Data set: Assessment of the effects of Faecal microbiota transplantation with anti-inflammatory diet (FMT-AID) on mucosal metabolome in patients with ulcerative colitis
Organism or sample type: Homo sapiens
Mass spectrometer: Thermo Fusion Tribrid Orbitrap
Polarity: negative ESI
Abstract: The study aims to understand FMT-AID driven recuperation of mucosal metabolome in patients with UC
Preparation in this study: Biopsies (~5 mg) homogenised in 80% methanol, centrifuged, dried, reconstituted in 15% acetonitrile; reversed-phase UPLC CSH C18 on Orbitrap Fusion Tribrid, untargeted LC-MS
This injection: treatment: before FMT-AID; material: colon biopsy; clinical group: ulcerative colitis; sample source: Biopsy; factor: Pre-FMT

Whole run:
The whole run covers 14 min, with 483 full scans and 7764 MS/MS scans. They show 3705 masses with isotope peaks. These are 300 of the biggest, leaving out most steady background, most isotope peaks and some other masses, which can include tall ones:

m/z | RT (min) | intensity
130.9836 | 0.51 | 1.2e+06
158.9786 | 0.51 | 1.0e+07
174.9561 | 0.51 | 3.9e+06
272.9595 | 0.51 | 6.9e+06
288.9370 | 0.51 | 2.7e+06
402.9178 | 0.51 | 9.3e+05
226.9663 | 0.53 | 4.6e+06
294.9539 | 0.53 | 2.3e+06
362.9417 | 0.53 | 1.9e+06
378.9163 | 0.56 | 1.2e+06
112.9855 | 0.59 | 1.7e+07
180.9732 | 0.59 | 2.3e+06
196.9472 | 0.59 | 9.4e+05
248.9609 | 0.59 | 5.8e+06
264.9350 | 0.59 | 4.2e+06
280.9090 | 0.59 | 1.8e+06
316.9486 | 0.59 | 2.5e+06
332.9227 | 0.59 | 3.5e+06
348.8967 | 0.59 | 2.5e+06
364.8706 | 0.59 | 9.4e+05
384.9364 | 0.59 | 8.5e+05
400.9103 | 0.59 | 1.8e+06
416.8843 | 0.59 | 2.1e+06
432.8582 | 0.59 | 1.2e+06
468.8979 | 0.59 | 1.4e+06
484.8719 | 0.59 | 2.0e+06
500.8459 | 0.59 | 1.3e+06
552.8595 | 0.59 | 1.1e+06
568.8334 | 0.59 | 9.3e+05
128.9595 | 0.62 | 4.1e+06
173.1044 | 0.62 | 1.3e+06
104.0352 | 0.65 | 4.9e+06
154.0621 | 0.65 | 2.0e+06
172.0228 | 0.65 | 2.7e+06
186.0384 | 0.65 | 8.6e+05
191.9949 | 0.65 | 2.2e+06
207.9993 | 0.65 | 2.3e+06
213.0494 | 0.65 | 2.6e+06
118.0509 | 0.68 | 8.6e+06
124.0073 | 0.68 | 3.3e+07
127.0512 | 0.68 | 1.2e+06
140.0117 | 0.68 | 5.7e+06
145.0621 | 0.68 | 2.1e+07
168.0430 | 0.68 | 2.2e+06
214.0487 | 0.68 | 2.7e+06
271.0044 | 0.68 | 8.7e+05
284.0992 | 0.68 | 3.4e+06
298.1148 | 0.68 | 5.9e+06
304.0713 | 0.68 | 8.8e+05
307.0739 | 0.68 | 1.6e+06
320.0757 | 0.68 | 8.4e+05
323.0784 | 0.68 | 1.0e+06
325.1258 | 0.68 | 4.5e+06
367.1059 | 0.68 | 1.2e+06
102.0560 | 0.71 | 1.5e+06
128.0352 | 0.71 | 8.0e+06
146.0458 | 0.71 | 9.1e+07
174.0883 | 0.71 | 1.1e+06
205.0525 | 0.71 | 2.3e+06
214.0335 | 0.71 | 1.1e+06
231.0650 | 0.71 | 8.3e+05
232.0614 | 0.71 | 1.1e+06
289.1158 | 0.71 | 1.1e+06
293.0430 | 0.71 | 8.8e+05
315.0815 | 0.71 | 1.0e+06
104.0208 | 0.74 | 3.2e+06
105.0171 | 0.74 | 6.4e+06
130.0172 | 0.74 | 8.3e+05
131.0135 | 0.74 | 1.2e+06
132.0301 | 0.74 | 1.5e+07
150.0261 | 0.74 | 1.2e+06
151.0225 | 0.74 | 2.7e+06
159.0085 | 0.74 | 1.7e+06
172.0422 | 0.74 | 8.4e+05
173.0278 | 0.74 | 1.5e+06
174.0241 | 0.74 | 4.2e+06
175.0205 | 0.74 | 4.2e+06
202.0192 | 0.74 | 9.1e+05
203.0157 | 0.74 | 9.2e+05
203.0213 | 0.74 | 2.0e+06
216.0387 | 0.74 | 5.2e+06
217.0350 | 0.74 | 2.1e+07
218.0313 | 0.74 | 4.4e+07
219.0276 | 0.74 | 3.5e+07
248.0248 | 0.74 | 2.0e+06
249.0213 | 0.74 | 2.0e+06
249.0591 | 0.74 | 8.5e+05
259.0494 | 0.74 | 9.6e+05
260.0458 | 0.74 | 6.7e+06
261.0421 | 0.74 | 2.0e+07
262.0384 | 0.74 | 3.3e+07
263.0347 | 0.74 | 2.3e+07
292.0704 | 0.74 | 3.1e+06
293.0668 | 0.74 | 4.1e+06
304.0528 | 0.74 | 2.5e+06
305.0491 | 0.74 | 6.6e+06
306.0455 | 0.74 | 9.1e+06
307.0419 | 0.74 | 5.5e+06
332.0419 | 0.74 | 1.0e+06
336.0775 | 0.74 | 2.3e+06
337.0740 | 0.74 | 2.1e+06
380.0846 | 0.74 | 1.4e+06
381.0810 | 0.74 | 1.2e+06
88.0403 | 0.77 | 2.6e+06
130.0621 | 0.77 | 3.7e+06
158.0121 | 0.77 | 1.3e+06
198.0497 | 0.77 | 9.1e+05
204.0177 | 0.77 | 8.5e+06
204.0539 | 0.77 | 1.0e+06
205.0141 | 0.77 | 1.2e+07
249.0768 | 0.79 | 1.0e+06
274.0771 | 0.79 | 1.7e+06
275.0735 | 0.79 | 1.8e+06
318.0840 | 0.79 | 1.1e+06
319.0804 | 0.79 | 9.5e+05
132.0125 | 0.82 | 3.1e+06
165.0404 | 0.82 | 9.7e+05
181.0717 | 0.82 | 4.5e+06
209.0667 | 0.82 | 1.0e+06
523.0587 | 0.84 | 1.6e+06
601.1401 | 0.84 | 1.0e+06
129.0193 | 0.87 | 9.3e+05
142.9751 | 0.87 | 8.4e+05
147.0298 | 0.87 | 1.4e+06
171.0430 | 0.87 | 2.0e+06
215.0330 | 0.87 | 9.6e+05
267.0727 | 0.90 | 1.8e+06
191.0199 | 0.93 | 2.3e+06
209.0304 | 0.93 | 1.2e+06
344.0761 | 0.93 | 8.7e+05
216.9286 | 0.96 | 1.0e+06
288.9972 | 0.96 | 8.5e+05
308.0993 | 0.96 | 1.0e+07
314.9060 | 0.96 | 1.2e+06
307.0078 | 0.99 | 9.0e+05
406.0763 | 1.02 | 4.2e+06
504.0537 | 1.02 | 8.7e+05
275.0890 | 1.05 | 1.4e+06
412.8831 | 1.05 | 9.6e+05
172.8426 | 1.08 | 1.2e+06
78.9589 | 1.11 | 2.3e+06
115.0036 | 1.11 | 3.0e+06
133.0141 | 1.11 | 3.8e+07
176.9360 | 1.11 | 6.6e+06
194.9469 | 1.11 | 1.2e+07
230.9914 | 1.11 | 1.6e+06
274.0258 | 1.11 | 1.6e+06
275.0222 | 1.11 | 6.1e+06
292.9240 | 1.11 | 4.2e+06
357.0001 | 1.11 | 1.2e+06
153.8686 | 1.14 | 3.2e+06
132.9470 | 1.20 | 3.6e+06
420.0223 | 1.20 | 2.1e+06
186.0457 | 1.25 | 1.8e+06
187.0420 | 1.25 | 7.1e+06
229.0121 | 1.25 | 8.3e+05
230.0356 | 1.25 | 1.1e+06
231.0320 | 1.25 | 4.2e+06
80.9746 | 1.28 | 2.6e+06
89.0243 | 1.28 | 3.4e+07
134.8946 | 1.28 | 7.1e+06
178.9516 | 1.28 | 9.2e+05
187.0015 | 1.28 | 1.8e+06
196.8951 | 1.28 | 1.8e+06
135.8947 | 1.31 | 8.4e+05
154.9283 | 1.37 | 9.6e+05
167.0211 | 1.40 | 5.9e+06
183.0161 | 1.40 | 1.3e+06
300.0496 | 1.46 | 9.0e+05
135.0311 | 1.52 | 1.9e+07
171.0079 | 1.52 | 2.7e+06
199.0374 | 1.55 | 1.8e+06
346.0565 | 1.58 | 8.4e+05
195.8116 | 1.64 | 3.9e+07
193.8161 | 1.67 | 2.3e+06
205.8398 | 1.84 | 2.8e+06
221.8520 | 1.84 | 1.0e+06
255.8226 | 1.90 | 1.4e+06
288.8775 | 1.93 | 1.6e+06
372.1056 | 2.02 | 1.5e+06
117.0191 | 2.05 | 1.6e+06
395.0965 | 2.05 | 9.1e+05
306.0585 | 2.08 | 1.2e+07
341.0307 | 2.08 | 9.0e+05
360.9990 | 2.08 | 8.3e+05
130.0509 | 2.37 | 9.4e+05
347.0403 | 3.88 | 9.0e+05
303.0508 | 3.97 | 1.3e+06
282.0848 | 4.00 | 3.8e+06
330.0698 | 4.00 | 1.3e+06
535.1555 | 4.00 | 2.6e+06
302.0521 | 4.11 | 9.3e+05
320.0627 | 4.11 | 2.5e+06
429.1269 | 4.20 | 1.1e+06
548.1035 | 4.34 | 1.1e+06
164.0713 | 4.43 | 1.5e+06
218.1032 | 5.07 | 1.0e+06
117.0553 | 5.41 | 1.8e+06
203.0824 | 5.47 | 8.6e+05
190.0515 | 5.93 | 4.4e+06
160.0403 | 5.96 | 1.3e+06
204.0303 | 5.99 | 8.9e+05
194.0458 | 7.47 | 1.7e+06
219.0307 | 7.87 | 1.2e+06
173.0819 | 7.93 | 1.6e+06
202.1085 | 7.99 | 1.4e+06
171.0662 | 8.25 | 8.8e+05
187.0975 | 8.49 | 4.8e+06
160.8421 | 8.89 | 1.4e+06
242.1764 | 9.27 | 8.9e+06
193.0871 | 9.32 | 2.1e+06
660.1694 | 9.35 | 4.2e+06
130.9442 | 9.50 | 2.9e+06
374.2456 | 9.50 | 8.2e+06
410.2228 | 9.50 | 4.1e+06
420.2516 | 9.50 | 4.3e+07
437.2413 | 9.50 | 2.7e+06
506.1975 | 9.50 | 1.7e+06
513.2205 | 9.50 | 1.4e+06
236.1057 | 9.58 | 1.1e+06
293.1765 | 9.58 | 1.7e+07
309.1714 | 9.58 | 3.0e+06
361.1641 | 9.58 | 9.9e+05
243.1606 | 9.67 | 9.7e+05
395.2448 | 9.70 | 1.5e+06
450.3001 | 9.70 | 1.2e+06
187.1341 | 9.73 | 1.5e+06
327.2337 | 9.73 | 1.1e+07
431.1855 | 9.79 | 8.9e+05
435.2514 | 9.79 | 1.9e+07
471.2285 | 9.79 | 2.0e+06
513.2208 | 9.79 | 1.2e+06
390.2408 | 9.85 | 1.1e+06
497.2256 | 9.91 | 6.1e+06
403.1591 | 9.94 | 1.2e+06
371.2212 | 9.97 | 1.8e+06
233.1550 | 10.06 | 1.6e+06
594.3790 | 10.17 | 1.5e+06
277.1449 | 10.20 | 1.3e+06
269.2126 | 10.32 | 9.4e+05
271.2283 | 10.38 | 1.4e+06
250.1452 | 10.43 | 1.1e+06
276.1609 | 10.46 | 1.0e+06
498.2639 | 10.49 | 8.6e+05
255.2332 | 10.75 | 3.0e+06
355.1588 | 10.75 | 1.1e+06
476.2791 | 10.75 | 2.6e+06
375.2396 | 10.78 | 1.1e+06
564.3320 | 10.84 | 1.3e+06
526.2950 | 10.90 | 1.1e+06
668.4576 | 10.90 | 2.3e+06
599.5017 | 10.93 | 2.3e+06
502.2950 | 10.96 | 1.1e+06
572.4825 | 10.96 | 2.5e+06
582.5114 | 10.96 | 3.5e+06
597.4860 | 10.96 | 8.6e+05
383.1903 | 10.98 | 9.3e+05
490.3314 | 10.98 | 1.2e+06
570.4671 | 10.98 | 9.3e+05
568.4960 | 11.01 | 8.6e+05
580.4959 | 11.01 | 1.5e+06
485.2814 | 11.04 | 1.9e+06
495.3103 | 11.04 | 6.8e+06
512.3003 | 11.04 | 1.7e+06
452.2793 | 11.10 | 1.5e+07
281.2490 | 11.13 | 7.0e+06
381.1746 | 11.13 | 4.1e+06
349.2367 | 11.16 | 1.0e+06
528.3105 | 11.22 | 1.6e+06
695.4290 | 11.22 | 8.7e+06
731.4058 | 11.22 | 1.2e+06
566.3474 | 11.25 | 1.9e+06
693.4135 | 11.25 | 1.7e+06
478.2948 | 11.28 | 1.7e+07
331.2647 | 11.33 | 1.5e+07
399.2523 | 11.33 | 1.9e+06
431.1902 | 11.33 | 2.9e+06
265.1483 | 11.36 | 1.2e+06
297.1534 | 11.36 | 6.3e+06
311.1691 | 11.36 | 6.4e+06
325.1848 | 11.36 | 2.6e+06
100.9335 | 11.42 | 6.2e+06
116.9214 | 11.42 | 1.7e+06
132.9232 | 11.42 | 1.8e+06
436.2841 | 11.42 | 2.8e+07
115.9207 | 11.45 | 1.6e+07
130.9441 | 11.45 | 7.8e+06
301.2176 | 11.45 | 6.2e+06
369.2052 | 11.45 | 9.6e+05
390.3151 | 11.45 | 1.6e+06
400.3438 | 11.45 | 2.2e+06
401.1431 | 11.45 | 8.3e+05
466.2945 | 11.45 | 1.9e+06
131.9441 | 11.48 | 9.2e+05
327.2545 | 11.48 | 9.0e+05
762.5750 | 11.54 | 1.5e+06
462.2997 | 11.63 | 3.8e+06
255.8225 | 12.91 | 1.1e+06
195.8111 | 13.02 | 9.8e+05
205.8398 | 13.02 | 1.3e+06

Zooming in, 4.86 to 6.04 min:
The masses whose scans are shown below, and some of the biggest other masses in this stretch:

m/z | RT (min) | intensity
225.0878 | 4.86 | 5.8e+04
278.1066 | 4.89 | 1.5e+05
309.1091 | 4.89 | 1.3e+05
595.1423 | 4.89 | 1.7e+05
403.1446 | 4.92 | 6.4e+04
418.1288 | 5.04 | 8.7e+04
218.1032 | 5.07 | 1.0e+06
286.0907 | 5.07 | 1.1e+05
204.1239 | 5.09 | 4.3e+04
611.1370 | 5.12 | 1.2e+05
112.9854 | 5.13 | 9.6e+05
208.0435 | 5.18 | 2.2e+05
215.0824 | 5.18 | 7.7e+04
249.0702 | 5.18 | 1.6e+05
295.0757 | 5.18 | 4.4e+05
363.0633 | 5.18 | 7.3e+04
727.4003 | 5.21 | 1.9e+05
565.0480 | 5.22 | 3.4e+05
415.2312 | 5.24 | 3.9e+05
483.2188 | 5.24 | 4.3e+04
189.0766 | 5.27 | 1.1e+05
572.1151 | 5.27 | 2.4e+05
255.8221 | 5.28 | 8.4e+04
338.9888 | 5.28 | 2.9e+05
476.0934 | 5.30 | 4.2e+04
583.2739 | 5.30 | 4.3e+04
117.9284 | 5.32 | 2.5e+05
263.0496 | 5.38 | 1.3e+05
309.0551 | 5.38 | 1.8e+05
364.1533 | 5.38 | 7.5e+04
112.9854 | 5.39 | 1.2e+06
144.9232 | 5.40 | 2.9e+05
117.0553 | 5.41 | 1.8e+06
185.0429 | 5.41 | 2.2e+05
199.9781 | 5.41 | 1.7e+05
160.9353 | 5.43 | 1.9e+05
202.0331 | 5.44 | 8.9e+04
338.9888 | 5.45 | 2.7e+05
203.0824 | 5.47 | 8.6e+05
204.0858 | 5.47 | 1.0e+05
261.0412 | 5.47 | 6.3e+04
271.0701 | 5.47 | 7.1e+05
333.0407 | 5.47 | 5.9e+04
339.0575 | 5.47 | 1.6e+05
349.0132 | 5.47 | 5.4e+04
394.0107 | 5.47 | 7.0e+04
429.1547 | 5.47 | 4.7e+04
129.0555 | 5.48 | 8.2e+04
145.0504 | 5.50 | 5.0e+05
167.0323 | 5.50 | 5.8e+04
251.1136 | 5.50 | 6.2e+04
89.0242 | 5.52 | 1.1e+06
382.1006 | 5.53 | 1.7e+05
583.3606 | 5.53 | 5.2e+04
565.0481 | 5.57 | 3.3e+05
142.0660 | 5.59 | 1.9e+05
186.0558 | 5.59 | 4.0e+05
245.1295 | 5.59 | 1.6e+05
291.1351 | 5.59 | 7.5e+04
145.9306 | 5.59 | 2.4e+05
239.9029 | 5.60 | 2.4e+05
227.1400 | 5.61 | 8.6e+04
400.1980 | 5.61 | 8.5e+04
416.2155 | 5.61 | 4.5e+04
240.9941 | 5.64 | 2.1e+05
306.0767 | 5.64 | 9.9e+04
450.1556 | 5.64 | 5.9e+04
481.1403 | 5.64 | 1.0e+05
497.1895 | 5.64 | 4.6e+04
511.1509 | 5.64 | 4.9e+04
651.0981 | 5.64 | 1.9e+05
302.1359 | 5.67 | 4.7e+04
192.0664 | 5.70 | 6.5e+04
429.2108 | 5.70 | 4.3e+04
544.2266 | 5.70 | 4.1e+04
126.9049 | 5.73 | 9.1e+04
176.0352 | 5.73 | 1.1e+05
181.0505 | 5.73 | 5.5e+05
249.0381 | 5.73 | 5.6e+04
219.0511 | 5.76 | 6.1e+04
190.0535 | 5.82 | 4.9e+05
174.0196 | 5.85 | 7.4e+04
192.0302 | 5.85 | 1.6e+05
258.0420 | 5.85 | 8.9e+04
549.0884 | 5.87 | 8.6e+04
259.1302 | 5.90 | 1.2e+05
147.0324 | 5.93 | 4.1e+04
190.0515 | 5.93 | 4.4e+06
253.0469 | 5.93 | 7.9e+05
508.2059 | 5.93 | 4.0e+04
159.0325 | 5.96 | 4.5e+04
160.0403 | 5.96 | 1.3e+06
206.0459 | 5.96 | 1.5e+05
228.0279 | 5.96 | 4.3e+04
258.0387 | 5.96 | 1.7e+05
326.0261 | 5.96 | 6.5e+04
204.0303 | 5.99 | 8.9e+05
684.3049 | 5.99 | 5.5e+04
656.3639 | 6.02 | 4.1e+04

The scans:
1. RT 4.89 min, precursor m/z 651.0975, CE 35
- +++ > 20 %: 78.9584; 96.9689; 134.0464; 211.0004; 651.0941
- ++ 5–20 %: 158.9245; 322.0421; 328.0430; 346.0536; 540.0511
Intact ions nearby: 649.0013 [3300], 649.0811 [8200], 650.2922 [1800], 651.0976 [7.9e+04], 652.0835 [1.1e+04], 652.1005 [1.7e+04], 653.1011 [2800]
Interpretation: C19H25N8O14P2-; most likely C19H26N8O14P2 as [M-H]-. No structure assigned. (p = 0.99). Class: Pyrimidine nucleotides.
Annotated peaks: 78.9584 = O3P- | 96.9689 = H2O4P- | 134.0464 = C5H4N5- | 211.0004 = C5H8O7P- | 540.0511 = C15H20N5O13P2- | 651.0941 = precursor
Ranked candidates for C19H26N8O14P2 [M-H]-: 0.17 Nc1ccn(C2OC(COP(=O)(O)OC3C(CO)OC(n4cnc5c(N)ncnc54)C3O)C(OP(=O)(O)O)C2O)c(=O)n1 | 0.06 Nc1ccn(C2OC(COP(=O)(O)OC3C(COP(=O)(O)O)OC(n4cnc5c(N)ncnc54)C3O)C(O)C2O)c(=O)n1 | 0.05 Nc1ccn(C2OC(CO)C(OP(=O)(O)OCC3OC(n4cnc5c(N)ncnc54)C(O)C3OP(=O)(O)O)C2O)c(=O)n1 (in silico) | 0.04 Nc1ccn(C2OC(COP(=O)(O)OC3C(CO)OC(n4cnc5c(N)ncnc54)C3OP(=O)(O)O)C(O)C2O)c(=O)n1 | 0.68 something else

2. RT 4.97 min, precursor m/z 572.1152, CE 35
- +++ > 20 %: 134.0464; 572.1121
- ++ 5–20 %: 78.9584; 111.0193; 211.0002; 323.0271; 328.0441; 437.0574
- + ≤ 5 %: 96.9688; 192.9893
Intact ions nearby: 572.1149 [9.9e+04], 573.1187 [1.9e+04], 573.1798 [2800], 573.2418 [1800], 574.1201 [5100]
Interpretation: C19H23N7O12P-; most likely C19H24N7O12P as [M-H]-. No structure assigned. (p = 0.99).
Annotated peaks: 78.9584 = O3P- | 96.9688 = H2O4P- | 111.0193 = C4H3N2O2- | 134.0464 = C5H4N5- | 192.9893 = C5H6O6P- | 211.0002 = C5H8O7P- | 572.1121 = precursor
Ranked candidates for C19H24N7O12P [M-H]-: 0.48 Nc1ncnc2c1ncn2C1OC(CO)C(OP(=O)(O)OCC2OC(n3ccc(=O)[nH]c3=O)C(O)C2O)C1O | 0.15 Uridylyladenosine, Nc1ncnc2c1ncn2C1OC(COP(=O)(O)OC2C(CO)OC(n3ccc(=O)[nH]c3=O)C2O)C(O)C1O | 0.07 Nc1ncnc2c1ncn2C1OC(CO)C(O)C1OP(=O)(O)OCC1OC(n2ccc(=O)[nH]c2=O)C(O)C1O | 0.05 Nc1ncnc2c1ncn2C1OC(COP(=O)(O)OC2C(O)C(CO)OC2n2ccc(O)nc2=O)C(O)C1O | 0.25 something else

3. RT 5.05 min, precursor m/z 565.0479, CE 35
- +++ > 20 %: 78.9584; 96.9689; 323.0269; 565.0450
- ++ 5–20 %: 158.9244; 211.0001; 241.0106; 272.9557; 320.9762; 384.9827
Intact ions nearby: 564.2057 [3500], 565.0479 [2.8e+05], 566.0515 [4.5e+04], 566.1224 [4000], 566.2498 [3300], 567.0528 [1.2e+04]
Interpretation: Level 2: Uridine diphosphate glucose | C15H24N2O17P2 | [M-H]- | O=c1nc(O)ccn1C1OC(COP(=O)(O)OP(=O)(O)OC2OC(CO)C(O)C(O)C2O)C(O)C1O Isomers are not excluded. Class: Pyrimidine nucleotides.
Annotated peaks: 78.9584 = O3P- | 96.9689 = H2O4P- | 211.0001 = C5H8O7P- | 241.0106 = C6H10O8P- | 320.9762 = C6H11O11P2- | 323.0269 = C9H12N2O9P- | 384.9827 = C9H11N2O11P2- | 565.0450 = precursor

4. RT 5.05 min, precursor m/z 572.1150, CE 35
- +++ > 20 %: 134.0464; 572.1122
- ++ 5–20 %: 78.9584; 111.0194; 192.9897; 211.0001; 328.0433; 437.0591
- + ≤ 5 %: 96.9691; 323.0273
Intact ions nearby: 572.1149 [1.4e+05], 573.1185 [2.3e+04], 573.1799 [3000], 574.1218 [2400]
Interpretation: C19H23N7O12P-; most likely C19H24N7O12P as [M-H]-. No structure assigned. (p = 0.99).
Annotated peaks: 78.9584 = O3P- | 96.9691 = H2O4P- | 111.0194 = C4H3N2O2- | 134.0464 = C5H4N5- | 192.9897 = C5H6O6P- | 211.0001 = C5H8O7P- | 572.1122 = precursor
Ranked candidates for C19H24N7O12P [M-H]-: 0.48 Nc1ncnc2c1ncn2C1OC(CO)C(OP(=O)(O)OCC2OC(n3ccc(=O)[nH]c3=O)C(O)C2O)C1O | 0.15 Uridylyladenosine, Nc1ncnc2c1ncn2C1OC(COP(=O)(O)OC2C(CO)OC(n3ccc(=O)[nH]c3=O)C2O)C(O)C1O | 0.07 Nc1ncnc2c1ncn2C1OC(CO)C(O)C1OP(=O)(O)OCC1OC(n2ccc(=O)[nH]c2=O)C(O)C1O | 0.05 Nc1ncnc2c1ncn2C1OC(COP(=O)(O)OC2C(O)C(CO)OC2n2ccc(O)nc2=O)C(O)C1O | 0.25 something else

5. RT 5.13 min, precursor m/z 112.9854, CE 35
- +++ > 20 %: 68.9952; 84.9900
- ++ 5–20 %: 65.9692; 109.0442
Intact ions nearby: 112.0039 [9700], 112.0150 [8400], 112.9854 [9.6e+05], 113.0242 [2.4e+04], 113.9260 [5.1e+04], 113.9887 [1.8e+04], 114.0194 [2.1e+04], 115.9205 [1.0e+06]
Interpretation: The ion is C2F3O2-. (p = 0.97).
Annotated peaks: 68.9952 = CF3- (loss of CO2) | 84.9900 = CF3O- (loss of CO)

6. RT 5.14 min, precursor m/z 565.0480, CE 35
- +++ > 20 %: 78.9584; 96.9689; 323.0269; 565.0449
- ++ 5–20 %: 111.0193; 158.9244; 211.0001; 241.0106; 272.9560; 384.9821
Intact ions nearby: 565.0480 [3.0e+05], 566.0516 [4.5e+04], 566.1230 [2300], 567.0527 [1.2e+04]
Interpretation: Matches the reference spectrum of Uridine diphosphate glucose. Formula C15H24N2O17P2, ion [M-H]-, structure O=c1nc(O)ccn1C1OC(COP(=O)(O)OP(=O)(O)OC2OC(CO)C(O)C(O)C2O)C(O)C1O. Stereochemistry is not determined. Class: Nucleosides, nucleotides, and analogues / Pyrimidine nucleotides.
Annotated peaks: 78.9584 = O3P- | 96.9689 = H2O4P- | 111.0193 = C4H3N2O2- | 211.0001 = C5H8O7P- | 241.0106 = C6H10O8P- | 323.0269 = C9H12N2O9P- | 384.9821 = C9H11N2O11P2- | 565.0449 = precursor

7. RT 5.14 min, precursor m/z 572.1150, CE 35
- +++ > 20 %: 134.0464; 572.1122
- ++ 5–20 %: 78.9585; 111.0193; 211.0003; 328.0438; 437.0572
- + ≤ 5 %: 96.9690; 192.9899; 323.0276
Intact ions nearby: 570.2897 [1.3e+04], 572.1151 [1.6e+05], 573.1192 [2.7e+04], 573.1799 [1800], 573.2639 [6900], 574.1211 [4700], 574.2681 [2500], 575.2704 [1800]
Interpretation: C19H23N7O12P-; most likely C19H24N7O12P as [M-H]-. No structure assigned. (p = 0.99).
Annotated peaks: 78.9585 = O3P- | 111.0193 = C4H3N2O2- | 134.0464 = C5H4N5- | 192.9899 = C5H6O6P- | 211.0003 = C5H8O7P- | 572.1122 = precursor
Ranked candidates for C19H24N7O12P [M-H]-: 0.48 Nc1ncnc2c1ncn2C1OC(CO)C(OP(=O)(O)OCC2OC(n3ccc(=O)[nH]c3=O)C(O)C2O)C1O | 0.15 Uridylyladenosine, Nc1ncnc2c1ncn2C1OC(COP(=O)(O)OC2C(CO)OC(n3ccc(=O)[nH]c3=O)C2O)C(O)C1O | 0.07 Nc1ncnc2c1ncn2C1OC(CO)C(O)C1OP(=O)(O)OCC1OC(n2ccc(=O)[nH]c2=O)C(O)C1O | 0.05 Nc1ncnc2c1ncn2C1OC(COP(=O)(O)OC2C(O)C(CO)OC2n2ccc(O)nc2=O)C(O)C1O | 0.25 something else

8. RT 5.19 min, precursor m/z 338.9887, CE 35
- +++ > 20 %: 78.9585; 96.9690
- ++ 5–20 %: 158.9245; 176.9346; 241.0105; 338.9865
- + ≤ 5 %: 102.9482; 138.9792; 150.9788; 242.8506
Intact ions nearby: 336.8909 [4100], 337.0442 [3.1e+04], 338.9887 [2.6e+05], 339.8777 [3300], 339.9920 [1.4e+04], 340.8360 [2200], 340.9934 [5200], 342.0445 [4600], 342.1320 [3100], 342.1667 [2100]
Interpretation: C6H13O12P2-; most likely C6H14O12P2 as [M-H]-. No structure assigned. (p = 0.99). Class: Organooxygen compounds.
Annotated peaks: 78.9585 = O3P- | 96.9690 = H2O4P- | 138.9792 = C2H4O5P- | 150.9788 = C3H4O5P- | 241.0105 = C6H10O8P- (loss of H3PO4) | 338.9865 = precursor

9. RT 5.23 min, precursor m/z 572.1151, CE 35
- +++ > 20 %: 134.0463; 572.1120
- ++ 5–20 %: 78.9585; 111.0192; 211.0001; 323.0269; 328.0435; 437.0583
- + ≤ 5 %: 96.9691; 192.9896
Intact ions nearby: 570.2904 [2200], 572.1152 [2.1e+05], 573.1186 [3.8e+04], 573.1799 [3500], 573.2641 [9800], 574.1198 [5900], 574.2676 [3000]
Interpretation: C19H23N7O12P-; most likely C19H24N7O12P as [M-H]-. No structure assigned. (p = 0.99).
Annotated peaks: 78.9585 = O3P- | 96.9691 = H2O4P- | 111.0192 = C4H3N2O2- | 134.0463 = C5H4N5- | 192.9896 = C5H6O6P- | 211.0001 = C5H8O7P- | 572.1120 = precursor
Ranked candidates for C19H24N7O12P [M-H]-: 0.48 Nc1ncnc2c1ncn2C1OC(CO)C(OP(=O)(O)OCC2OC(n3ccc(=O)[nH]c3=O)C(O)C2O)C1O | 0.15 Uridylyladenosine, Nc1ncnc2c1ncn2C1OC(COP(=O)(O)OC2C(CO)OC(n3ccc(=O)[nH]c3=O)C2O)C(O)C1O | 0.07 Nc1ncnc2c1ncn2C1OC(CO)C(O)C1OP(=O)(O)OCC1OC(n2ccc(=O)[nH]c2=O)C(O)C1O | 0.05 Nc1ncnc2c1ncn2C1OC(COP(=O)(O)OC2C(O)C(CO)OC2n2ccc(O)nc2=O)C(O)C1O | 0.25 something else

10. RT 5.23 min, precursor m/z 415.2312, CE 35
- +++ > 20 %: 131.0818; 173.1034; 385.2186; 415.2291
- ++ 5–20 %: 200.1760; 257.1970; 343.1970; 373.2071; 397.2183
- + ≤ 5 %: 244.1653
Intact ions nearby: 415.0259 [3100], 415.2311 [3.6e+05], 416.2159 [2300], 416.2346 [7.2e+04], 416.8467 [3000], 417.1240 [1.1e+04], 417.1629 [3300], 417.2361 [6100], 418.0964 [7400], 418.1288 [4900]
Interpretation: C17H31N6O6-; most likely C17H32N6O6 as [M-H]-. No structure assigned. (p = 0.98). Class: Polypeptides.
Annotated peaks: 131.0818 = C5H11N2O2- | 173.1034 = C6H13N4O2- | 200.1760 = C10H22N3O- | 244.1653 = C11H22N3O3- | 257.1970 = C12H25N4O2- | 343.1970 = C15H27N4O5- (loss of C2H4N2O) | 373.2071 = C16H29N4O6- (loss of CH2N2) | 385.2186 = C16H29N6O5- (loss of CH2O) | 397.2183 = C17H29N6O5- (loss of H2O) | 415.2291 = precursor

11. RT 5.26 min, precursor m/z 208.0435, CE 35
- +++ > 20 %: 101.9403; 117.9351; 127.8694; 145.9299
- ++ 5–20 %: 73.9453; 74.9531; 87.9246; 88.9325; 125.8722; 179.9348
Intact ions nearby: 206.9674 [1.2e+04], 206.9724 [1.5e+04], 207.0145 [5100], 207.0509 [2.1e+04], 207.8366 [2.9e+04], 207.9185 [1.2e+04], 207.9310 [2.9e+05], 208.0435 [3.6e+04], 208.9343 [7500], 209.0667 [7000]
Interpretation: Reads as inorganic or metal-containing ion. (p = 0.80) The spectrum may be mixed.

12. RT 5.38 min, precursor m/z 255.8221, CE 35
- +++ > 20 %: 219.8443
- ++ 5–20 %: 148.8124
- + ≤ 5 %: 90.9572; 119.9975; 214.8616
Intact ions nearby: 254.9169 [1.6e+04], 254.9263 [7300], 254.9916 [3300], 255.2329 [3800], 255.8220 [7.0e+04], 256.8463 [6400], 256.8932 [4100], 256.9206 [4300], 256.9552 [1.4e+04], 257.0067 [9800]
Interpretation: Reads as inorganic or metal-containing ion. (p = 0.65)

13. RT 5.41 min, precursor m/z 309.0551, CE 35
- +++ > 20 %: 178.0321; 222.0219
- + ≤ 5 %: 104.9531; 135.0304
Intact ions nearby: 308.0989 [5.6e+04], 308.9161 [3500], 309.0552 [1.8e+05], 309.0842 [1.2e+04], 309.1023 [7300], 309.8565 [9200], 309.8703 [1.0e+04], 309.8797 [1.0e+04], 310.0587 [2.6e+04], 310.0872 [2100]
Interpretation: Candidate ion formulas, none certain: C13H13N2O5S-, score 0.72. If C13H13N2O5S-: fragments: 222.0219 C10H8NO3S-, 178.0321 C9H8NOS-.

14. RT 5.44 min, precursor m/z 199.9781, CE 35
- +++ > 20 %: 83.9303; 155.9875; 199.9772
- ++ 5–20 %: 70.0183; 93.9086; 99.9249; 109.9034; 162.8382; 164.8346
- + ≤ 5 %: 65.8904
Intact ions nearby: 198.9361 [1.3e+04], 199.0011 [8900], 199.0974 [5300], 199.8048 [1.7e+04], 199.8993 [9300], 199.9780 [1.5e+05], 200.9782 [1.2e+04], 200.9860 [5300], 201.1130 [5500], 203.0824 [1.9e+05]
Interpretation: Reads as inorganic or metal-containing ion. (p = 0.80)

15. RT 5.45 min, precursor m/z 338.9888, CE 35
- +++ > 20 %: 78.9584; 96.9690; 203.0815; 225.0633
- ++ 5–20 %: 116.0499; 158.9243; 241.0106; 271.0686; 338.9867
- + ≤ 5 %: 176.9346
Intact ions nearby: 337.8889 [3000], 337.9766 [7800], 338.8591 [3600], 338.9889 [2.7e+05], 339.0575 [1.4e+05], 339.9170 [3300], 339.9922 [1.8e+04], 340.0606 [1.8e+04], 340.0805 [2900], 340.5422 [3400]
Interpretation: C6H13O12P2-; most likely C6H14O12P2 as [M-H]-. No structure assigned. (p = 0.93). Class: Organooxygen compounds. This scan alone may not settle the call.
Annotated peaks: 78.9584 = O3P- | 96.9690 = H2O4P- | 241.0106 = C6H10O8P- (loss of H3PO4) | 338.9867 = precursor
Ranked candidates for C6H14O12P2 [M-H]-: 0.29 Fructose 2,6-bisphosphate, O=P(O)(O)OCC1OC(CO)(OP(=O)(O)O)C(O)C1O | 0.16 1,6-di-O-phosphono-fructose, O=C(COP(=O)(O)O)C(O)C(O)C(O)COP(=O)(O)O | 0.14 Fosfructose, O=P(O)(O)OCC1OC(O)(COP(=O)(O)O)C(O)C1O | 0.06 O=C(C(CO)OP(=O)(O)O)C(O)C(O)COP(=O)(O)O | 0.06 O=P(O)(O)OCC1OC(O)C(O)C(OP(=O)(O)O)C1O | 0.29 something else

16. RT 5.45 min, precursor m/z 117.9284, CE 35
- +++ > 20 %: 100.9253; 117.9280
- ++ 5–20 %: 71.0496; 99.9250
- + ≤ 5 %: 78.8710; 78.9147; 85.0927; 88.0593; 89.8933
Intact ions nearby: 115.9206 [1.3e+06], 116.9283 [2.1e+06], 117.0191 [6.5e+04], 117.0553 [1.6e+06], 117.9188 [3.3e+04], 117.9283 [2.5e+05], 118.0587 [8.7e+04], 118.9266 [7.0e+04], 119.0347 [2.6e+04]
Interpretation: Reads as inorganic or metal-containing ion. This scan alone may not settle the call. (p = 0.78)

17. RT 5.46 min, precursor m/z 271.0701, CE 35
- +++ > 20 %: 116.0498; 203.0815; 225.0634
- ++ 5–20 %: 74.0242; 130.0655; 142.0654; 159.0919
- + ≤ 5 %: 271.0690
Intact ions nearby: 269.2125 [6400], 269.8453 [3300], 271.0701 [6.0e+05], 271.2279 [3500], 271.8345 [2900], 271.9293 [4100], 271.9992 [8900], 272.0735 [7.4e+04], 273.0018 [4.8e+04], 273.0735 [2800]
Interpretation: The ion is C12H12N2NaO4-. Another ion of the same compound would help confirm this. (p = 0.95).
Annotated peaks: 74.0242 = C2H4NO2- | 116.0498 = C8H6N- | 130.0655 = C9H8N- | 142.0654 = C10H8N- | 159.0919 = C10H11N2- | 203.0815 = C11H11N2O2- (loss of CHNaO2) | 225.0634 = C11H10N2NaO2- (loss of CH2O2) | 271.0690 = precursor

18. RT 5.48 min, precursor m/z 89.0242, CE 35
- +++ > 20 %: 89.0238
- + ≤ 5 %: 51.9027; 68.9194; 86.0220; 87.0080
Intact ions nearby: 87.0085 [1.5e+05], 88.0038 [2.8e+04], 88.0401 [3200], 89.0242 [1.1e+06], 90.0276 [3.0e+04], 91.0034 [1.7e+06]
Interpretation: Ion formula probably C3H5O3-.

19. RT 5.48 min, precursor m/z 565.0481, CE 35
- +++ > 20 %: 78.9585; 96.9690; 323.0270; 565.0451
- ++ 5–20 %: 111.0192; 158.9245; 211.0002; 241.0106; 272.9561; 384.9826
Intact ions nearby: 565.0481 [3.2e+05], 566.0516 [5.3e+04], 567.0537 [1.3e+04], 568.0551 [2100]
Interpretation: [M-H]- of Uridine diphosphate glucose (C15H24N2O17P2); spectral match. C1(CO)OC(OP(=O)(O)OP(=O)(O)OCC2OC(n3ccc(O)nc3=O)C(O)C2O)C(O)C(O)C1O Stereochemistry is not determined. Belongs to Pyrimidine nucleotides.
Annotated peaks: 78.9585 = O3P- | 96.9690 = H2O4P- | 111.0192 = C4H3N2O2- | 211.0002 = C5H8O7P- | 241.0106 = C6H10O8P- | 323.0270 = C9H12N2O9P- | 384.9826 = C9H11N2O11P2- | 565.0451 = precursor

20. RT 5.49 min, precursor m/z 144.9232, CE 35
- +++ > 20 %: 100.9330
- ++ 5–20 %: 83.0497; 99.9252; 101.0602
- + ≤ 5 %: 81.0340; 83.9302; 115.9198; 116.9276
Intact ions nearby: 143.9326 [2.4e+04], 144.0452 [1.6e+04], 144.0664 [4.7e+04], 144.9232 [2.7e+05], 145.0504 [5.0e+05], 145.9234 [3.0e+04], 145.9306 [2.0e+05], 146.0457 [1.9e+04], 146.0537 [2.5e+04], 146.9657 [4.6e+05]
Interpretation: Reads as inorganic or metal-containing ion. (p = 0.80) The spectrum may be mixed.

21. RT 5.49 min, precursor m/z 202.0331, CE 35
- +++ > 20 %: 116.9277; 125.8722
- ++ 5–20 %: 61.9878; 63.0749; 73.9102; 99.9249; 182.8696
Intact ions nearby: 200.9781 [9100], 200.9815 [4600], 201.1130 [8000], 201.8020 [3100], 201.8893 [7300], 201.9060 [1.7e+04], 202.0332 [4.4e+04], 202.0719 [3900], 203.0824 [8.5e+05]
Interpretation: Reads as inorganic or metal-containing ion. (p = 0.65)

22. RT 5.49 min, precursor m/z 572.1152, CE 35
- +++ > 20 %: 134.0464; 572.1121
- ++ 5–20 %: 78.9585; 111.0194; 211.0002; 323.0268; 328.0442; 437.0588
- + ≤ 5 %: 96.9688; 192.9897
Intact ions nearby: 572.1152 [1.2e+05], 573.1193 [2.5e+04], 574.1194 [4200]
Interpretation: C19H23N7O12P-; most likely C19H24N7O12P as [M-H]-. No structure assigned. (p = 0.99).
Annotated peaks: 78.9585 = O3P- | 111.0194 = C4H3N2O2- | 134.0464 = C5H4N5- | 192.9897 = C5H6O6P- | 211.0002 = C5H8O7P- | 572.1121 = precursor
Ranked candidates for C19H24N7O12P [M-H]-: 0.48 Nc1ncnc2c1ncn2C1OC(CO)C(OP(=O)(O)OCC2OC(n3ccc(=O)[nH]c3=O)C(O)C2O)C1O | 0.15 Uridylyladenosine, Nc1ncnc2c1ncn2C1OC(COP(=O)(O)OC2C(CO)OC(n3ccc(=O)[nH]c3=O)C2O)C(O)C1O | 0.07 Nc1ncnc2c1ncn2C1OC(CO)C(O)C1OP(=O)(O)OCC1OC(n2ccc(=O)[nH]c2=O)C(O)C1O | 0.05 Nc1ncnc2c1ncn2C1OC(COP(=O)(O)OC2C(O)C(CO)OC2n2ccc(O)nc2=O)C(O)C1O | 0.25 something else

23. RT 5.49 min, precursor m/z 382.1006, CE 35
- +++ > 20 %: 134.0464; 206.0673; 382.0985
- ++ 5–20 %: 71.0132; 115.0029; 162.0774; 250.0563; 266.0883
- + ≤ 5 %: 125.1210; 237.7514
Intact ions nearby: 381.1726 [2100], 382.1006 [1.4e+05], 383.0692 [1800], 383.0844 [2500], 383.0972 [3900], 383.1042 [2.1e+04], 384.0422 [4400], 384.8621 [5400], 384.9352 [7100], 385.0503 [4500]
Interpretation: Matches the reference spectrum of S-N6-succinyladenosine. Formula C14H17N5O8, ion [M-H]-, structure O=C(O)CC(Nc1ncnc2c1ncn2C1OC(CO)C(O)C1O)C(=O)O. Compound class: Purine nucleosides.
Annotated peaks: 71.0132 = C3H3O2- | 115.0029 = C4H3O4- | 134.0464 = C5H4N5- deprotonated adenine | 162.0774 = C7H8N5- | 206.0673 = C8H8N5O2- | 250.0563 = C9H8N5O4- | 266.0883 = C10H12N5O4- | 382.0985 = precursor

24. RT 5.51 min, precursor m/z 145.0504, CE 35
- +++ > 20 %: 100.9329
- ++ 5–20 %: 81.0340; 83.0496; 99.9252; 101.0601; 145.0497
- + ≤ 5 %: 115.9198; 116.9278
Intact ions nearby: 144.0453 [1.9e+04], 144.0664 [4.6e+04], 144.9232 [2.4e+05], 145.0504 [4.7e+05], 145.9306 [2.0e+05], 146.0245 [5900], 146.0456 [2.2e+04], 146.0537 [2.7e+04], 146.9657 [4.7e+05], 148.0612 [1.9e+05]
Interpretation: The ion is C6H9O4-. Much of the strong signal is not assigned to this ion.

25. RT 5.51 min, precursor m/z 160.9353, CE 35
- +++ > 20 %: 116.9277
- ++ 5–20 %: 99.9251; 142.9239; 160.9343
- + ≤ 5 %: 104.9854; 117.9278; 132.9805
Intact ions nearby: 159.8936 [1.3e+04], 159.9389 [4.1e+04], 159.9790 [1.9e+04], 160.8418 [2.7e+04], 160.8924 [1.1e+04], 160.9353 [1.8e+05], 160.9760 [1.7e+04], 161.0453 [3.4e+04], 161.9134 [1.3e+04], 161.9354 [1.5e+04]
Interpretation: Reads as inorganic or metal-containing ion. (p = 0.80)

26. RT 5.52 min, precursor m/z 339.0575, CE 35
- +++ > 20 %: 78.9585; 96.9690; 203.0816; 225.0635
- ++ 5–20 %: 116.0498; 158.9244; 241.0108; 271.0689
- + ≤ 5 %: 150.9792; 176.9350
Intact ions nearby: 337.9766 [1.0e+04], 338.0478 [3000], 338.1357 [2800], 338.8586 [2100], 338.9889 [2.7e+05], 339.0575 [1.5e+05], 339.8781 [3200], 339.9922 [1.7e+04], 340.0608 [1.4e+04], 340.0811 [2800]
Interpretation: Reads as inorganic or metal-containing ion. This scan alone may not settle the call. (p = 0.78) The spectrum may be mixed.

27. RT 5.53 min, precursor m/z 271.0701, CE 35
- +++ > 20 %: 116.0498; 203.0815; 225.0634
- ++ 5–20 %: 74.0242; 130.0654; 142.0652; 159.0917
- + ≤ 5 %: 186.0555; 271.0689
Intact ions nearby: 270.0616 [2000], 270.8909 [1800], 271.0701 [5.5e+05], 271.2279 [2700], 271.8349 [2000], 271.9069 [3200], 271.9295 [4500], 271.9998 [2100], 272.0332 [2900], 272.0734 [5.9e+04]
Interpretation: The ion is C12H12N2NaO4-. Another ion of the same compound would help confirm this. (p = 0.95).
Annotated peaks: 74.0242 = C2H4NO2- | 116.0498 = C8H6N- | 130.0654 = C9H8N- | 142.0652 = C10H8N- | 159.0917 = C10H11N2- | 203.0815 = C11H11N2O2- (loss of CHNaO2) | 225.0634 = C11H10N2NaO2- (loss of CH2O2) | 271.0689 = precursor

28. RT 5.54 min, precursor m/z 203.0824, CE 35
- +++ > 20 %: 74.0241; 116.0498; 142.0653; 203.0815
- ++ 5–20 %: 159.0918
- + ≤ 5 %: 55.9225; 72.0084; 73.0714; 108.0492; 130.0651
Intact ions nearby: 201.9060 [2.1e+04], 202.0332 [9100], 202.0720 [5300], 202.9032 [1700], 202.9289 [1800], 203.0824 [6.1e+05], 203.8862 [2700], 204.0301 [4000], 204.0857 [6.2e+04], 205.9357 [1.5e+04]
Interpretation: Tryptophan, NC(Cc1c[nH]c2ccccc12)C(=O)O; C11H12N2O2, [M-H]-. No standard was run. (p = 0.93). Class: Indoles and derivatives.
Annotated peaks: 72.0084 = C2H2NO2- | 74.0241 = C2H4NO2- glycinate | 116.0498 = C8H6N- (loss of C3H5NO2) | 142.0653 = C10H8N- (loss of CH3NO2) | 159.0918 = C10H11N2- (loss of CO2) | 203.0815 = precursor
Ranked candidates for C11H12N2O2 [M-H]-: 0.93 Tryptophan, NC(Cc1c[nH]c2ccccc12)C(=O)O | 0.07 something else

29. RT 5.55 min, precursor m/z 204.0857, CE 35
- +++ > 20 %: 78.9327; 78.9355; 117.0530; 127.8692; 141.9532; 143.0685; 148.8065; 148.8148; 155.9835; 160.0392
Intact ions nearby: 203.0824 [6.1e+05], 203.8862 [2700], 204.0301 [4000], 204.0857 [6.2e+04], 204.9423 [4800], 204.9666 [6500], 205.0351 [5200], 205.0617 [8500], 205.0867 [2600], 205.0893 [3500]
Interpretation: Ion formula probably C11H11N2O2-. What was isolated is the M+1 isotope of that ion.

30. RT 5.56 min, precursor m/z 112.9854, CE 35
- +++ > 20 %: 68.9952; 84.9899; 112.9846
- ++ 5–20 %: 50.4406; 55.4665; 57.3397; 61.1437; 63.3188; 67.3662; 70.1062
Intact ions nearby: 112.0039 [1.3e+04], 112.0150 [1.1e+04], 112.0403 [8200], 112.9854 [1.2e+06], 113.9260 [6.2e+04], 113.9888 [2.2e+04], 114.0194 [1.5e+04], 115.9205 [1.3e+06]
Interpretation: The ion is C2F3O2-. (p = 0.97).
Annotated peaks: 68.9952 = CF3- (loss of CO2) | 84.9899 = CF3O- (loss of CO) | 112.9846 = precursor

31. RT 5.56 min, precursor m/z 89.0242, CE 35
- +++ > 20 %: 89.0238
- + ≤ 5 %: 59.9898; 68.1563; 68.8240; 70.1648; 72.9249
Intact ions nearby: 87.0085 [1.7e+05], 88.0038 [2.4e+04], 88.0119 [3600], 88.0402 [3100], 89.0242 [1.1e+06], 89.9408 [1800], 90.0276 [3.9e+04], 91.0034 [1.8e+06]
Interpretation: The ion is C3H5O3-. This scan alone may not settle the call.

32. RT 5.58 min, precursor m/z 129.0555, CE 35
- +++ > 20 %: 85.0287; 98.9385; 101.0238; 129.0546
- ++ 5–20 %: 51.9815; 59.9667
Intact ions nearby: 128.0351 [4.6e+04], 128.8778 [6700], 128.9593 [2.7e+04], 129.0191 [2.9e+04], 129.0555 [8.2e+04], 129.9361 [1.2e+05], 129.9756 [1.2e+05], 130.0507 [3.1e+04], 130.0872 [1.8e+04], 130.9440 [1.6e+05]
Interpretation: The ion is C6H9O3-. This scan alone may not settle the call. Much of the strong signal is not assigned to this ion.

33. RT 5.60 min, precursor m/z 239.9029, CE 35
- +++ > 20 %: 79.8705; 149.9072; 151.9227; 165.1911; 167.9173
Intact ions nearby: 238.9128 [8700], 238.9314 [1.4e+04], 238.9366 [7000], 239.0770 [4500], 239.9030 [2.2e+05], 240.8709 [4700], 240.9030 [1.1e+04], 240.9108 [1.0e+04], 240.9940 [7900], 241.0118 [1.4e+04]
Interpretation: Reads as inorganic or metal-containing ion. (p = 0.65)

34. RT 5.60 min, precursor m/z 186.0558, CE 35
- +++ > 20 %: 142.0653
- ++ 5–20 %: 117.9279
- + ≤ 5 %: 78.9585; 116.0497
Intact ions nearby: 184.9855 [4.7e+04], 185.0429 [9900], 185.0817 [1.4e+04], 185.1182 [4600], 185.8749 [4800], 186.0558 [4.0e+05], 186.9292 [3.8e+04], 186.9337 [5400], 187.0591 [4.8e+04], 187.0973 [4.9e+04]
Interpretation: C11H8NO2-; most likely C11H9NO2 as [M-H]-. No structure assigned. (p = 0.99). Class: Indoles and derivatives.
Annotated peaks: 142.0653 = C10H8N- (loss of CO2)
Ranked candidates for C11H9NO2 [M-H]-: 0.36 Indoleacrylic acid, O=C(O)C=Cc1c[nH]c2ccccc12 | 0.64 something else

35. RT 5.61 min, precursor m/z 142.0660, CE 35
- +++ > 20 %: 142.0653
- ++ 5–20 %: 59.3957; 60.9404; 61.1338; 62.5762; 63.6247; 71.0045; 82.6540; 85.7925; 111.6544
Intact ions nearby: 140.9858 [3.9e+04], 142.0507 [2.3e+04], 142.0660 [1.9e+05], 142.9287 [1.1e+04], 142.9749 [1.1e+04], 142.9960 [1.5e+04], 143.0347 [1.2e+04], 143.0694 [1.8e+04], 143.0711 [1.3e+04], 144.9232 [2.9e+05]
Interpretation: Elutes with scan 34, whose fragments include this mass, so it may be a piece formed before the scan. Without that clue: Ion formula probably C10H8N-. This scan alone may not settle the call.

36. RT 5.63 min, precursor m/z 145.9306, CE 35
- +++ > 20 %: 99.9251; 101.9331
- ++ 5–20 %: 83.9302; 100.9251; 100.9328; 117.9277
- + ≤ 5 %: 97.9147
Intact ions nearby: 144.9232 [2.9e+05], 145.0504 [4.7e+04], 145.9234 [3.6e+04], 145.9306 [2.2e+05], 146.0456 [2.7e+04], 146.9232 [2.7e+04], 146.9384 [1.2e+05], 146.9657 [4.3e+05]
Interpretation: Reads as inorganic or metal-containing ion. (p = 0.80)

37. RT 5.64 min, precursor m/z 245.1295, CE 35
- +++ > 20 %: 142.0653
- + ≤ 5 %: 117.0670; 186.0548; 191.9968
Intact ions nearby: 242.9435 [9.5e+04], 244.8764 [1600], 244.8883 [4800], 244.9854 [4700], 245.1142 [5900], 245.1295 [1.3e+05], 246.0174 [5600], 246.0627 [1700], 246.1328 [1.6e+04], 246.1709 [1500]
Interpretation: [M-H]- of C14H18N2O2, probably Hypaphorine, C[N+](C)(C)C(Cc1c[nH]c2ccccc12)C(=O)O. This scan alone may not settle the call. (p = 0.73).
Annotated peaks: 142.0653 = C10H8N-
Ranked candidates: 0.73 Hypaphorine, C[N+](C)(C)C(Cc1c[nH]c2ccccc12)C(=O)O as [M-H]- | 0.08 3-(1H-indol-3-yl)-2-(propylamino)propanoic acid, CCCNC(Cc1c[nH]c2ccccc12)C(=O)O as [M-H]- | 0.19 something else

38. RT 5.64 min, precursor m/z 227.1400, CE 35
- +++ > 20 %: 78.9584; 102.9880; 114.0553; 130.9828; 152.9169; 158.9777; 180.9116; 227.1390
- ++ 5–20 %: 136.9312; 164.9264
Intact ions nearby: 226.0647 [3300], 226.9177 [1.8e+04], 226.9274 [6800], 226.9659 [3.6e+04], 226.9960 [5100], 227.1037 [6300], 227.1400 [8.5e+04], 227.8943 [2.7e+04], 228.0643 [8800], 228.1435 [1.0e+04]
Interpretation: Ion formula probably C11H19N2O3-. Much of the strong signal is not assigned to this ion.

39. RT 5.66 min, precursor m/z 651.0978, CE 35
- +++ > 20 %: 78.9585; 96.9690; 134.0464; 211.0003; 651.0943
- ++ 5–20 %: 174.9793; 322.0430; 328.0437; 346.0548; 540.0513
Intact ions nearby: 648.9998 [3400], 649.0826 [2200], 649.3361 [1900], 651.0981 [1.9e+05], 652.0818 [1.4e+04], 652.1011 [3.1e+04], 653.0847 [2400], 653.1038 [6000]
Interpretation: C19H25N8O14P2-; most likely C19H26N8O14P2 as [M-H]-. No structure assigned. (p = 0.99). Class: Pyrimidine nucleotides.
Annotated peaks: 78.9585 = O3P- | 96.9690 = H2O4P- | 134.0464 = C5H4N5- | 174.9793 = C5H4O5P- | 211.0003 = C5H8O7P- | 540.0513 = C15H20N5O13P2- | 651.0943 = precursor
Ranked candidates for C19H26N8O14P2 [M-H]-: 0.17 Nc1ccn(C2OC(COP(=O)(O)OC3C(CO)OC(n4cnc5c(N)ncnc54)C3O)C(OP(=O)(O)O)C2O)c(=O)n1 | 0.06 Nc1ccn(C2OC(COP(=O)(O)OC3C(COP(=O)(O)O)OC(n4cnc5c(N)ncnc54)C3O)C(O)C2O)c(=O)n1 | 0.05 Nc1ccn(C2OC(CO)C(OP(=O)(O)OCC3OC(n4cnc5c(N)ncnc54)C(O)C3OP(=O)(O)O)C2O)c(=O)n1 (in silico) | 0.04 Nc1ccn(C2OC(COP(=O)(O)OC3C(CO)OC(n4cnc5c(N)ncnc54)C3OP(=O)(O)O)C(O)C2O)c(=O)n1 | 0.68 something else

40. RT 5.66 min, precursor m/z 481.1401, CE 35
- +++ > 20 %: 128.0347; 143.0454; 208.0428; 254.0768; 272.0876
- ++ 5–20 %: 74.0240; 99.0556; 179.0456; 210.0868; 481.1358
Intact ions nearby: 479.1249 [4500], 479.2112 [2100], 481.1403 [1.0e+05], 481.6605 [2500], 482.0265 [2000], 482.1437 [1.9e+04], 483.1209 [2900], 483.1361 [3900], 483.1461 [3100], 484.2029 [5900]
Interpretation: Ion formula probably C20H25N4O8S-. (p = 0.55). Class: Carboxylic acids and derivatives.
Annotated peaks: 74.0240 = C2H4NO2- | 99.0556 = C4H7N2O- | 128.0347 = C5H6NO3- | 143.0454 = C5H7N2O3- | 179.0456 = C8H7N2O3- | 208.0428 = C10H10NO2S- | 210.0868 = C9H12N3O3- | 254.0768 = C10H12N3O5- | 272.0876 = C10H14N3O6- | 481.1358 = precursor

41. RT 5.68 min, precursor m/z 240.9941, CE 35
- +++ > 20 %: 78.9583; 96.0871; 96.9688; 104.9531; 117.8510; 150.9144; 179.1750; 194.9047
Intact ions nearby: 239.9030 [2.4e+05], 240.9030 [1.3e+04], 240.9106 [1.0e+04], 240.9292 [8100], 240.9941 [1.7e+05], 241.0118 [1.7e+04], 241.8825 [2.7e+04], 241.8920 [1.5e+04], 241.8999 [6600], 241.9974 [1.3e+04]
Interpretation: Reads as inorganic or metal-containing ion. (p = 0.80)

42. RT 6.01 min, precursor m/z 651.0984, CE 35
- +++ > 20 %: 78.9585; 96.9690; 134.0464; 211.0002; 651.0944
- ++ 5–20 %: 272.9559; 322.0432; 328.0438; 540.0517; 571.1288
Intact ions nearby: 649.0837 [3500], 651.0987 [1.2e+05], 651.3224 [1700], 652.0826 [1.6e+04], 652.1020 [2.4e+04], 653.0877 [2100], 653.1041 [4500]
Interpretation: C19H25N8O14P2-; most likely C19H26N8O14P2 as [M-H]-. No structure assigned. (p = 0.99). Class: Pyrimidine nucleotides.
Annotated peaks: 78.9585 = O3P- | 96.9690 = H2O4P- | 134.0464 = C5H4N5- | 211.0002 = C5H8O7P- | 540.0517 = C15H20N5O13P2- | 571.1288 = C19H24N8O11P- (loss of HPO3) | 651.0944 = precursor
Ranked candidates for C19H26N8O14P2 [M-H]-: 0.17 Nc1ccn(C2OC(COP(=O)(O)OC3C(CO)OC(n4cnc5c(N)ncnc54)C3O)C(OP(=O)(O)O)C2O)c(=O)n1 | 0.06 Nc1ccn(C2OC(COP(=O)(O)OC3C(COP(=O)(O)O)OC(n4cnc5c(N)ncnc54)C3O)C(O)C2O)c(=O)n1 | 0.05 Nc1ccn(C2OC(CO)C(OP(=O)(O)OCC3OC(n4cnc5c(N)ncnc54)C(O)C3OP(=O)(O)O)C2O)c(=O)n1 (in silico) | 0.04 Nc1ccn(C2OC(COP(=O)(O)OC3C(CO)OC(n4cnc5c(N)ncnc54)C3OP(=O)(O)O)C(O)C2O)c(=O)n1 | 0.68 something else

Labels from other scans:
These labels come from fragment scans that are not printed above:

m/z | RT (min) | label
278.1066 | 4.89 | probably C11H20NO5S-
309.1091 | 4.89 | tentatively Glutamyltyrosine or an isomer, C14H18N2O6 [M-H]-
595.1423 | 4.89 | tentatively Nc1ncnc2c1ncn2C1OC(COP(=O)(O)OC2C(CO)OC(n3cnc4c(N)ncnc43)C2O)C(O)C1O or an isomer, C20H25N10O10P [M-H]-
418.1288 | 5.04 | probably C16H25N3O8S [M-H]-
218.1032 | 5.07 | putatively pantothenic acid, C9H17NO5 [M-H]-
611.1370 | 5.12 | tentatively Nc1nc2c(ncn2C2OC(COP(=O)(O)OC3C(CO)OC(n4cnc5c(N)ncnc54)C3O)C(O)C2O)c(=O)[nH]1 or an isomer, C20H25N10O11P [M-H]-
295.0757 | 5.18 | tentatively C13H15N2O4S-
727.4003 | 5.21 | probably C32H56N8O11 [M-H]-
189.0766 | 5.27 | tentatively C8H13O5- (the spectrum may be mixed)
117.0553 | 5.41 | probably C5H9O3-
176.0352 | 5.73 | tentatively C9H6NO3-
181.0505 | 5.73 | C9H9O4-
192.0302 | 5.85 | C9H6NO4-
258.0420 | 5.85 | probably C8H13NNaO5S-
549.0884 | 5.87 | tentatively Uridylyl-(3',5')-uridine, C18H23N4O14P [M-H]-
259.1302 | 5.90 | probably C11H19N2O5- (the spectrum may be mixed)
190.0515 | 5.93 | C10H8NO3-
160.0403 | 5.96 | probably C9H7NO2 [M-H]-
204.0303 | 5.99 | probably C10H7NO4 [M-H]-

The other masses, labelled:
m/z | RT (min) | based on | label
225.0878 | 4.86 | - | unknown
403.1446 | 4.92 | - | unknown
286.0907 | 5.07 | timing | probably [M-H+HCOONa]- of the molecule that gives 218.1032 (putatively pantothenic acid)
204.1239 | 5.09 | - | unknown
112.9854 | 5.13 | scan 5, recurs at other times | C2F3O2- (perhaps background, or a peak's tail)
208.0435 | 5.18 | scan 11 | probably an inorganic or metal-containing ion
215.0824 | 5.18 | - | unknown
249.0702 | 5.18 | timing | probably [M-H]- of the molecule that gives 295.0757 (tentatively C12H14N2O2S)
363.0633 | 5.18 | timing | probably [M+HCOO+HCOONa]- of the molecule that gives 295.0757 (tentatively C12H14N2O2S)
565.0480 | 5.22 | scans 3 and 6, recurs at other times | putatively Uridine diphosphate glucose or an isomer, C15H24N2O17P2 [M-H]- (perhaps background, or a peak's tail)
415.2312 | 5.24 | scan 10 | probably C17H32N6O6 [M-H]-
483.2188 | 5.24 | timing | probably [M-H+HCOONa]- of the molecule that gives 415.2312 (C17H32N6O6)
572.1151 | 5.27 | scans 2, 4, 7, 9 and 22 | probably C19H24N7O12P [M-H]-
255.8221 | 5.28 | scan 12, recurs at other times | probably an inorganic or metal-containing ion (perhaps background, or a peak's tail)
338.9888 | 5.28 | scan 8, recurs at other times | probably C6H14O12P2 [M-H]- (perhaps background, or a peak's tail)
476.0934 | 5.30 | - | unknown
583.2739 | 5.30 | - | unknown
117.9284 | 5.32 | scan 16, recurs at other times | probably an inorganic or metal-containing ion (perhaps background, or a peak's tail)
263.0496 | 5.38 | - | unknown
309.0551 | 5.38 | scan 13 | unknown
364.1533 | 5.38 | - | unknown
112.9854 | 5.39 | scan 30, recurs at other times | C2F3O2- (perhaps background, or a peak's tail)
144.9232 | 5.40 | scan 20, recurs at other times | probably an inorganic or metal-containing ion (perhaps background, or a peak's tail)
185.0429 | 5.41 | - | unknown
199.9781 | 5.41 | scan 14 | probably an inorganic or metal-containing ion
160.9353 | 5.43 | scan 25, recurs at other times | probably an inorganic or metal-containing ion (perhaps background, or a peak's tail)
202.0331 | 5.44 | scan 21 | probably an inorganic or metal-containing ion
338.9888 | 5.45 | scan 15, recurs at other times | probably C6H14O12P2 [M-H]- (perhaps background, or a peak's tail)
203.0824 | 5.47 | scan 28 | Tryptophan, C11H12N2O2 [M-H]-
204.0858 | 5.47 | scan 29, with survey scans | probably an isotope peak of 203.0824
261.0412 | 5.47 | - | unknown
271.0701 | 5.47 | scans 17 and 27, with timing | probably [M-H+HCOONa]- of the molecule that gives 203.0824 (Tryptophan)
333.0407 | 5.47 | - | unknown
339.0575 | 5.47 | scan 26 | probably an inorganic or metal-containing ion
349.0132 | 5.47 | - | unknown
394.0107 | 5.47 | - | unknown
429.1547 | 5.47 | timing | probably [2M+Na-2H]- of the molecule that gives 203.0824 (Tryptophan)
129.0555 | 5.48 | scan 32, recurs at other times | probably C6H9O3- (the spectrum may be mixed) (perhaps background, or a peak's tail)
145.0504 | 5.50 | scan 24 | probably C6H9O4- (the spectrum may be mixed)
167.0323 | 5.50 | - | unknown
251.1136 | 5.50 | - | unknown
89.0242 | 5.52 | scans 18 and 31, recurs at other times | tentatively C3H5O3- (perhaps background, or a peak's tail)
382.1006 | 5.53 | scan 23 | putatively S-N6-succinyladenosine, C14H17N5O8 [M-H]-
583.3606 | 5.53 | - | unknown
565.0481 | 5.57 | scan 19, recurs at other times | putatively Uridine diphosphate glucose or an isomer, C15H24N2O17P2 [M-H]- (perhaps background, or a peak's tail)
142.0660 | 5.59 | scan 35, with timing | C10H8N-, probably an in-source fragment of the molecule that gives 245.1295 (likely Hypaphorine)
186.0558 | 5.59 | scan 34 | probably C11H9NO2 [M-H]-
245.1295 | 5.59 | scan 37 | likely Hypaphorine, C14H18N2O2 [M-H]-
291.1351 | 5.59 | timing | probably [M+HCOO]- of the molecule that gives 245.1295 (likely Hypaphorine)
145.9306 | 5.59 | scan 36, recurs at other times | probably an inorganic or metal-containing ion (perhaps background, or a peak's tail)
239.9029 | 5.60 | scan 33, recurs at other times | probably an inorganic or metal-containing ion (perhaps background, or a peak's tail)
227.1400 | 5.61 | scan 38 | tentatively C11H19N2O3- (the spectrum may be mixed)
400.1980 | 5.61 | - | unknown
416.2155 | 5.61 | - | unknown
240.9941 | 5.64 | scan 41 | probably an inorganic or metal-containing ion
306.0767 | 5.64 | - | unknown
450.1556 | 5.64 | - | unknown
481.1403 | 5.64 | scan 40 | tentatively C20H25N4O8S-
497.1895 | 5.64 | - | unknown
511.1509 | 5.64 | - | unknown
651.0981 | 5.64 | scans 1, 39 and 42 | probably C19H26N8O14P2 [M-H]-
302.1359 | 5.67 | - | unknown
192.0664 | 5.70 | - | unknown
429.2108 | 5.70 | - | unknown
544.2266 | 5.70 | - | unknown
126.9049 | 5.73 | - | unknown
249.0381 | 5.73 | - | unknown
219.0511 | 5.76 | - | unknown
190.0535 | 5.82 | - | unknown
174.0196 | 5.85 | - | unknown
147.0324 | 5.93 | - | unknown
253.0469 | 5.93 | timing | probably [M+NO3]- of the molecule that gives 190.0515 (C10H9NO3)
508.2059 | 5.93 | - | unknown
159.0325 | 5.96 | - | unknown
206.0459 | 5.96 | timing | probably [M+HCOO]- of the molecule that gives 160.0403 (C9H7NO2)
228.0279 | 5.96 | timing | probably [M-H+HCOONa]- of the molecule that gives 160.0403 (C9H7NO2)
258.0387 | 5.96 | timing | probably [M-H+HCOONa]- of the molecule that gives 190.0515 (C10H9NO3)
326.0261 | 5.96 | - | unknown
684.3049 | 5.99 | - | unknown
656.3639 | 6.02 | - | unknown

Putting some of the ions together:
- At 5.07 min, 2 masses probably come from one molecule, putatively pantothenic acid (C9H17NO5): 218.1032 [M-H]- and 286.0907 [M-H+HCOONa]-.
- At 5.18 min, 3 masses probably come from one molecule, C12H14N2O2S: 295.0757 [M+HCOO]-, 249.0702 [M-H]- and 363.0633 [M+HCOO+HCOONa]-.
- At 5.24 min, 2 masses probably come from one molecule, C17H32N6O6: 415.2312 [M-H]- and 483.2188 [M-H+HCOONa]-.
- At 5.47 min, 3 masses probably come from one molecule, Tryptophan (C11H12N2O2): 203.0824 [M-H]-, 271.0701 [M-H+HCOONa]- and 429.1547 [2M+Na-2H]-.
- At 5.59 min, 3 masses probably come from one molecule, likely Hypaphorine (C14H18N2O2): 245.1295 [M-H]-, 291.1351 [M+HCOO]- and 142.0660 fragment.
- At 5.93 min, 3 masses probably come from one molecule, C10H9NO3: 190.0515 [M-H]-, 253.0469 [M+NO3]- and 258.0387 [M-H+HCOONa]-.
- At 5.96 min, 3 masses probably come from one molecule, C9H7NO2: 160.0403 [M-H]-, 206.0459 [M+HCOO]- and 228.0279 [M-H+HCOONa]-.